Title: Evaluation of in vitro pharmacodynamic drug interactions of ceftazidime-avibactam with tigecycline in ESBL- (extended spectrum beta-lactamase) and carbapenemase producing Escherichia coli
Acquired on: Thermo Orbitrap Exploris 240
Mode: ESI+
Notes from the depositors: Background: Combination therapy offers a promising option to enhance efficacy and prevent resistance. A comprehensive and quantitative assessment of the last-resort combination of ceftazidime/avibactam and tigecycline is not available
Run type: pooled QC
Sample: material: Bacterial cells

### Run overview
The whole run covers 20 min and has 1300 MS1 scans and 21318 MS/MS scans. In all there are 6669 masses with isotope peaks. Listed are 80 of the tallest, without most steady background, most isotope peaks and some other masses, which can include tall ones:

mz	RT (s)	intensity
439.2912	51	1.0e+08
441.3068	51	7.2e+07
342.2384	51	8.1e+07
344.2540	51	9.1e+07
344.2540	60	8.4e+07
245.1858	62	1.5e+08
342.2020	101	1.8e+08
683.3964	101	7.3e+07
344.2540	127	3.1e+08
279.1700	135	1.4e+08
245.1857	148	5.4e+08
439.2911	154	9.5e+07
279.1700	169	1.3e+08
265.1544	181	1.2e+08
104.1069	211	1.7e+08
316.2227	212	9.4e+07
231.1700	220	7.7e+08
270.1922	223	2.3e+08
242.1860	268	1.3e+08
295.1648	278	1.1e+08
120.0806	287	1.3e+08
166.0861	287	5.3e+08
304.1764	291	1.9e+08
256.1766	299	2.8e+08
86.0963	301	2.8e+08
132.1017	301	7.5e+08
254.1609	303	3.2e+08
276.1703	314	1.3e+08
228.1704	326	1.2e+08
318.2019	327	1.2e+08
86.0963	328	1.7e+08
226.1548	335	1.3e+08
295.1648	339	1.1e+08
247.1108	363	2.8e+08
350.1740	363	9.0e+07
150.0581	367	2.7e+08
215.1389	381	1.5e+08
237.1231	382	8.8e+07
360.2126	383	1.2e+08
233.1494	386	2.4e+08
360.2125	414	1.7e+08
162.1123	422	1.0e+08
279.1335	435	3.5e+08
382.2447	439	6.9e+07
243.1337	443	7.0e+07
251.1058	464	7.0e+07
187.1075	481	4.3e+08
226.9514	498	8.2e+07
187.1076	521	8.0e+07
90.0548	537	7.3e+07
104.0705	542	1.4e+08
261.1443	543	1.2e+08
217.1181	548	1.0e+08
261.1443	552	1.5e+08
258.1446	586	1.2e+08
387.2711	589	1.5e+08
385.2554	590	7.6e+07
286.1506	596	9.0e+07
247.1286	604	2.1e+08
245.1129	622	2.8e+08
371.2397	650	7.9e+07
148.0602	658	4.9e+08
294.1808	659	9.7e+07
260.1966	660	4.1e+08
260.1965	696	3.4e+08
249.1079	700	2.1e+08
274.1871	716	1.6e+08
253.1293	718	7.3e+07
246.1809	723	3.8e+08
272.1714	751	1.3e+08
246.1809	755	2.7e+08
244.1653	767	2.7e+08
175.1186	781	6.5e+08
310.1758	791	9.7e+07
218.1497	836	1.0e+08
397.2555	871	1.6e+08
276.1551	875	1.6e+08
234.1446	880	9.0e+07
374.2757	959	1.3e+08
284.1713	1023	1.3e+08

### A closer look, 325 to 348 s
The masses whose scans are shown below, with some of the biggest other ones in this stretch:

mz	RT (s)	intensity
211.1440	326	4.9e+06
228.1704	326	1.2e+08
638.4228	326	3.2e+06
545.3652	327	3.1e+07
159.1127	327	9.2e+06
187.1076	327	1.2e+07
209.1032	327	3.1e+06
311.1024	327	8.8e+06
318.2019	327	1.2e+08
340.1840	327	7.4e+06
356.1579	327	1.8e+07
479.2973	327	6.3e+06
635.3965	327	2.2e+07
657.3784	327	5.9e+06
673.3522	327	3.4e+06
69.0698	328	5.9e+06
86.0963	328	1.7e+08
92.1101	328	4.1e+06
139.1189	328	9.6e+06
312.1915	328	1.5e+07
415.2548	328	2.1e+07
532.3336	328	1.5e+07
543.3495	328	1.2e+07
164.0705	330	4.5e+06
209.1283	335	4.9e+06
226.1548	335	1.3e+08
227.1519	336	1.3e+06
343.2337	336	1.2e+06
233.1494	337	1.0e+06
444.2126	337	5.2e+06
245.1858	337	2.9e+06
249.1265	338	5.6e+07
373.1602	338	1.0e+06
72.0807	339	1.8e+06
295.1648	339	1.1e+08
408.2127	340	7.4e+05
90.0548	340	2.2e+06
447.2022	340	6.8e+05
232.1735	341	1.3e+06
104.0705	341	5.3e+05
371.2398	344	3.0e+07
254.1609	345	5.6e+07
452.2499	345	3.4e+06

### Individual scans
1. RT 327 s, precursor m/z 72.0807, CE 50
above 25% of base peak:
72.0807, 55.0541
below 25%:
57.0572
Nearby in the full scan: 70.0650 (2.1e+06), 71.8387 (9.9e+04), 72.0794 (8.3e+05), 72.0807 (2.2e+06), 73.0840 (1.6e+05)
Ion formula C4H10N+; adduct and structure open. May be an in-source fragment. (p = 1.00).
Peak formulas, by exact mass:
55.0541 = C4H7+
72.0807 = C4H10N+ (precursor)

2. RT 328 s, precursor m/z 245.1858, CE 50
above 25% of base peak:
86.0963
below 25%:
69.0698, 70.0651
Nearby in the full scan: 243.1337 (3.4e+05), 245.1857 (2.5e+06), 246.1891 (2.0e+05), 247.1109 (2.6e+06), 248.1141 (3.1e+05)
Tentatively H-Leu-Ile-OH, CCC(C)C(NC(=O)C(N)CC(C)C)C(=O)O or a related isomer (C12H24N2O3, [M+H]+). (p = 0.58). Class: Carboxylic acids and derivatives.
Peak formulas, by exact mass:
69.0698 = C5H9+
86.0963 = C5H12N+

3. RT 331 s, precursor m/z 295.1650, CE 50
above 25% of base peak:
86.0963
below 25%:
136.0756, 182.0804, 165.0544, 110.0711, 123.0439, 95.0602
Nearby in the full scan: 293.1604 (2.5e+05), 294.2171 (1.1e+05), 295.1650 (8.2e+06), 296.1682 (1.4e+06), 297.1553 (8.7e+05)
Tentatively H-Leu-Tyr-OH, CC(C)CC(N)C(=O)NC(Cc1ccc(O)cc1)C(=O)O or a related isomer (C15H22N2O4, [M+H]+). (p = 0.64). Class: Carboxylic acids and derivatives.
Peak formulas, by exact mass:
86.0963 = C5H12N+
136.0756 = C8H10NO+
165.0544 = C9H9O3+
182.0804 = C9H12NO3+

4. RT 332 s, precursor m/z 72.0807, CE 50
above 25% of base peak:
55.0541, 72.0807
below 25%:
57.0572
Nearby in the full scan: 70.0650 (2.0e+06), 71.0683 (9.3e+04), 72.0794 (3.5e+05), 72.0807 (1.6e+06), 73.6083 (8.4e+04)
Ion formula C4H10N+; adduct and structure open. May be an in-source fragment. (p = 1.00).
Peak formulas, by exact mass:
55.0541 = C4H7+
72.0807 = C4H10N+ (precursor)

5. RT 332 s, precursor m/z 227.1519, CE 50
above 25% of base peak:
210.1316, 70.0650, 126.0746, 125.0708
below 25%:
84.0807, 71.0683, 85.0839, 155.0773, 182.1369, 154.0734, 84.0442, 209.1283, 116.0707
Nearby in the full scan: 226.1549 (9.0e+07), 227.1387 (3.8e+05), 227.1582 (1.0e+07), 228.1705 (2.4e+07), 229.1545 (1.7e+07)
Small ions: 125.0708 C6H9N2O+, 84.0807 C5H10N+, 70.0650 C4H8N+. The spectrum may be mixed.

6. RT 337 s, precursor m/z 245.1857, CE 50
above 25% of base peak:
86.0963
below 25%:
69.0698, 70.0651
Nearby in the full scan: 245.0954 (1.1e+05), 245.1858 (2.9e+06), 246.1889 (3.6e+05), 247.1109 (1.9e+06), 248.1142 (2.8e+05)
Tentatively H-Leu-Ile-OH, CCC(C)C(NC(=O)C(N)CC(C)C)C(=O)O or a related isomer (C12H24N2O3, [M+H]+). (p = 0.58). Class: Carboxylic acids and derivatives.
Peak formulas, by exact mass:
69.0698 = C5H9+
86.0963 = C5H12N+

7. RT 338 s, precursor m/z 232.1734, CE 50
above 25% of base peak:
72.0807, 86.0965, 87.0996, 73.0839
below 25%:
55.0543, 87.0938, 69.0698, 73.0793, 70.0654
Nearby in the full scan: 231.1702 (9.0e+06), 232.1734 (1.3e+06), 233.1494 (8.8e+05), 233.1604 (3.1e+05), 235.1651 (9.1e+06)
Tentatively ValylIsoleucine, CCC(C)C(NC(=O)C(N)C(C)C)C(=O)O or a related isomer (C11H22N2O3, [M+H]+). (p = 0.51) Class: Carboxylic acids and derivatives. The selected precursor is its M+1 isotope peak.

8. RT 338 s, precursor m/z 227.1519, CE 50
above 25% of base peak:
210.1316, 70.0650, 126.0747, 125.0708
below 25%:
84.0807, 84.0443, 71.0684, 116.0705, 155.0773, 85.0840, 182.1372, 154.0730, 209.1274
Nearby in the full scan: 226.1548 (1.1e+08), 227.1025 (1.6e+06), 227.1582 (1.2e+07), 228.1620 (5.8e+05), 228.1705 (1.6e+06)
Small ions: 125.0708 C6H9N2O+, 116.0705 C5H10NO2+, 84.0807 C5H10N+, 84.0443 C4H6NO+, 70.0650 C4H8N+. The spectrum may be mixed.

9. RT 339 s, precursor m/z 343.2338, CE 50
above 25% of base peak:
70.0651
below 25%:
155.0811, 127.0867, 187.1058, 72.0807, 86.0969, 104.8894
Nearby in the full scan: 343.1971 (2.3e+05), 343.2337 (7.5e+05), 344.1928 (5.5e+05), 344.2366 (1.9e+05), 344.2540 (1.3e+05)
Likely formula C16H30N4O4 ([M+H]+, ion C16H31N4O4+). (p = 0.76).
Peak formulas, by exact mass:
70.0651 = C4H8N+
72.0807 = C4H10N+
86.0969 = C5H12N+
127.0867 = C6H11N2O+
155.0811 = C7H11N2O2+

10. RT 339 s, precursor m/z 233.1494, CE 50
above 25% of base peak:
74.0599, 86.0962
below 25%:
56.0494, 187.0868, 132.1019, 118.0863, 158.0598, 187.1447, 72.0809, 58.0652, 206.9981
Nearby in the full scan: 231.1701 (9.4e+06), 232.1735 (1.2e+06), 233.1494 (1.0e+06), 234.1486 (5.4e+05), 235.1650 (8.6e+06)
Likely formula C10H20N2O4 ([M+H]+, ion C10H21N2O4+). (p = 0.96). Class: Carboxylic acids and derivatives.
Peak formulas, by exact mass:
56.0494 = C3H6N+
58.0652 = C3H8N+
72.0809 = C4H10N+
74.0599 = C3H8NO+
86.0962 = C5H12N+
118.0863 = C5H12NO2+
132.1019 = C6H14NO2+
187.1447 = C9H19N2O2+

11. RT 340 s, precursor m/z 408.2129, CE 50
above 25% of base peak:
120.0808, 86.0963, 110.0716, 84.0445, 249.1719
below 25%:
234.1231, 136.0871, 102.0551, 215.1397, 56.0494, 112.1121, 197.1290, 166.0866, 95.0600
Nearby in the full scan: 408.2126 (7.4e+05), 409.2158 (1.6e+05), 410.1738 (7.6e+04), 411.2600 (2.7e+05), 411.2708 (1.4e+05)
Likely formula C20H29N3O6 ([M+H]+, ion C20H30N3O6+). (p = 0.99). Class: Polypeptides.
Peak formulas, by exact mass:
56.0494 = C3H6N+
84.0445 = C4H6NO+
86.0963 = C5H12N+
95.0600 = C5H7N2+
102.0551 = C4H8NO2+
110.0716 = C5H8N3+
112.1121 = C7H14N+
120.0808 = C8H10N+
136.0871 = C7H10N3+
166.0866 = C9H12NO2+
197.1290 = C10H17N2O2+
215.1397 = C10H19N2O3+
234.1231 = C12H16N3O2+
249.1719 = C15H23NO2+•
Ranked candidates for C20H29N3O6 [M+H]+:
Glu-Leu-Phe, CC(C)CC(NC(=O)C(N)CCC(=O)O)C(=O)NC(Cc1ccccc1)C(=O)O, p=16%
Glu-Ile-Phe, CCC(C)C(NC(=O)C(N)CCC(=O)O)C(=O)NC(Cc1ccccc1)C(=O)O, p=11%
other, p=73%

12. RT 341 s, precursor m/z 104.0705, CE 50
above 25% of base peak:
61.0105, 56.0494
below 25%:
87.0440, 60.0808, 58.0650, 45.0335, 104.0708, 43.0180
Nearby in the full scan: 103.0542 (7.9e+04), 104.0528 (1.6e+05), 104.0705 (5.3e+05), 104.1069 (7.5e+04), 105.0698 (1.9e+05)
Likely formula C4H9NO2 ([M+H]+, ion C4H10NO2+). (p = 0.99).
Peak formulas, by exact mass:
43.0180 = C2H3O+
45.0335 = C2H5O+
56.0494 = C3H6N+
58.0650 = C3H8N+
60.0808 = C3H10N+
87.0440 = C4H7O2+
104.0708 = C4H10NO2+ (precursor)

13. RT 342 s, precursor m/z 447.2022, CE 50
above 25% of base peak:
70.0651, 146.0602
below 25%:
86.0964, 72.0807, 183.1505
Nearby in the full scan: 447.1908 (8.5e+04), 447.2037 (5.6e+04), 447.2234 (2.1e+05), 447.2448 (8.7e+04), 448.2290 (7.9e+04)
Best ion formula, uncertain: C25H27N4O4+. (p = 0.70) The spectrum may be mixed.
Peak formulas, by exact mass:
70.0651 = C4H8N+
72.0807 = C4H10N+
86.0964 = C5H12N+
146.0602 = C9H8NO+

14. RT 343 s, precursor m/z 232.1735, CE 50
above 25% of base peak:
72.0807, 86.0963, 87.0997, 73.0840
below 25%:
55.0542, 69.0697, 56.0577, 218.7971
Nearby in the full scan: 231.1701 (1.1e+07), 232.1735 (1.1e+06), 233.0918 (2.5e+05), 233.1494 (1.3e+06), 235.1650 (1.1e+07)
Tentatively ValylIsoleucine, CCC(C)C(NC(=O)C(N)C(C)C)C(=O)O or a related isomer (C11H22N2O3, [M+H]+). (p = 0.51) Class: Carboxylic acids and derivatives. The selected precursor is its M+1 isotope peak.

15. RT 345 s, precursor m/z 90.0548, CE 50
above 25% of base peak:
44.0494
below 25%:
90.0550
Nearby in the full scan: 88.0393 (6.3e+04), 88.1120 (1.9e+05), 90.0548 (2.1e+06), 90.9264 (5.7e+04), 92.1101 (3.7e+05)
Ion formula C3H8NO2+; adduct and structure open. (p = 1.00). Class: Carboxylic acids and derivatives. May be an in-source fragment.
Peak formulas, by exact mass:
44.0494 = C2H6N+
90.0550 = C3H8NO2+ (precursor)

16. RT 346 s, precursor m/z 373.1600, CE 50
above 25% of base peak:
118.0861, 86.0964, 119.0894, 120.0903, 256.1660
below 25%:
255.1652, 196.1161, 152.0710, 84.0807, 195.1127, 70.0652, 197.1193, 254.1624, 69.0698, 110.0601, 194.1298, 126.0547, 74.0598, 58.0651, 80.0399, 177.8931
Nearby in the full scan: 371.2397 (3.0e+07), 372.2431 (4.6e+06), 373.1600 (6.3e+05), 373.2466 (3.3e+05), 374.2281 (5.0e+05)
Likely formula C14H27N3O5S ([M+Na]+, ion C14H27N3NaO5S+). The selected precursor is its M+1 isotope peak. (p = 0.80)

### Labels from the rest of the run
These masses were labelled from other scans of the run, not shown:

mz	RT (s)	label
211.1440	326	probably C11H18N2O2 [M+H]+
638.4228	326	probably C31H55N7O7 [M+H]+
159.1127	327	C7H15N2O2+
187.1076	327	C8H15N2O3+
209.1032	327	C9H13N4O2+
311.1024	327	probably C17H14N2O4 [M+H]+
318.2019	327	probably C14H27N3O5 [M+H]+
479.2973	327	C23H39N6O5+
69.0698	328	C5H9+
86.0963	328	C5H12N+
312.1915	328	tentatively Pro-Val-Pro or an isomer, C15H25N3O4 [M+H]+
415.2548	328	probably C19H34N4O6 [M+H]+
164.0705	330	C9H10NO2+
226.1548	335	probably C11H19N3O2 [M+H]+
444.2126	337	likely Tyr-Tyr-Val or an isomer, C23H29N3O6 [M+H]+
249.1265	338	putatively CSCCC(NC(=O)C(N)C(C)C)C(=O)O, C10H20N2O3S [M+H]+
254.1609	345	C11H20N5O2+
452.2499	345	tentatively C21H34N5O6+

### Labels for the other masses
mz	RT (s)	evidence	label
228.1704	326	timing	probably [M+NH4]+ of the molecule that gives 211.1440 (C11H18N2O2)
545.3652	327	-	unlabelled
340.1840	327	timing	probably [M+Na]+ of the molecule that gives 318.2019 (C14H27N3O5)
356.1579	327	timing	probably [M+K]+ of the molecule that gives 318.2019 (C14H27N3O5)
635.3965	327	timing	probably [2M+H]+ of the molecule that gives 318.2019 (C14H27N3O5)
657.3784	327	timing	probably [2M+Na]+ of the molecule that gives 318.2019 (C14H27N3O5)
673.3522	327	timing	probably [2M+K]+ of the molecule that gives 318.2019 (C14H27N3O5)
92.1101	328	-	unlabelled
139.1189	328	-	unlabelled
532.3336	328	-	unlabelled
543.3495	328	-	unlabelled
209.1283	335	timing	probably [M+H-NH3]+ of the molecule that gives 226.1548 (C11H19N3O2)
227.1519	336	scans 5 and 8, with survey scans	probably an isotope peak of 226.1548
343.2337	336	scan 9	probably C16H30N4O4 [M+H]+
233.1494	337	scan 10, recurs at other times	probably C10H20N2O4 [M+H]+ (perhaps background, or a peak's tail)
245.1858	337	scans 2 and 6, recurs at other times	tentatively H-Leu-Ile-OH or an isomer, C12H24N2O3 [M+H]+ (perhaps background, or a peak's tail)
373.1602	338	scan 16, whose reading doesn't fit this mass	unlabelled
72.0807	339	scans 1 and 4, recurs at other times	C4H10N+ (perhaps background, or a peak's tail)
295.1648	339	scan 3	tentatively H-Leu-Tyr-OH or an isomer, C15H22N2O4 [M+H]+
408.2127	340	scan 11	probably C20H29N3O6 [M+H]+
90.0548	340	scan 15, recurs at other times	C3H8NO2+ (perhaps background, or a peak's tail)
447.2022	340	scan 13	tentatively C25H27N4O4+ (the spectrum may be mixed)
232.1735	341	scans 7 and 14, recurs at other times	perhaps an isotope peak of C11H23N2O3+ (perhaps background, or a peak's tail)
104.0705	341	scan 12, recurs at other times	probably C4H9NO2 [M+H]+ (perhaps background, or a peak's tail)
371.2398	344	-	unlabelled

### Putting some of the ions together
- At 326 s, 2 masses probably come from one molecule, C11H18N2O2: 211.1440 [M+H]+ and 228.1704 [M+NH4]+.
- At 327 s, 6 masses probably come from one molecule, C14H27N3O5: 318.2019 [M+H]+, 340.1840 [M+Na]+, 356.1579 [M+K]+, 635.3965 [2M+H]+, 657.3784 [2M+Na]+ and 673.3522 [2M+K]+.
- At 335 s, 2 masses probably come from one molecule, C11H19N3O2: 226.1548 [M+H]+ and 209.1283 [M+H-NH3]+.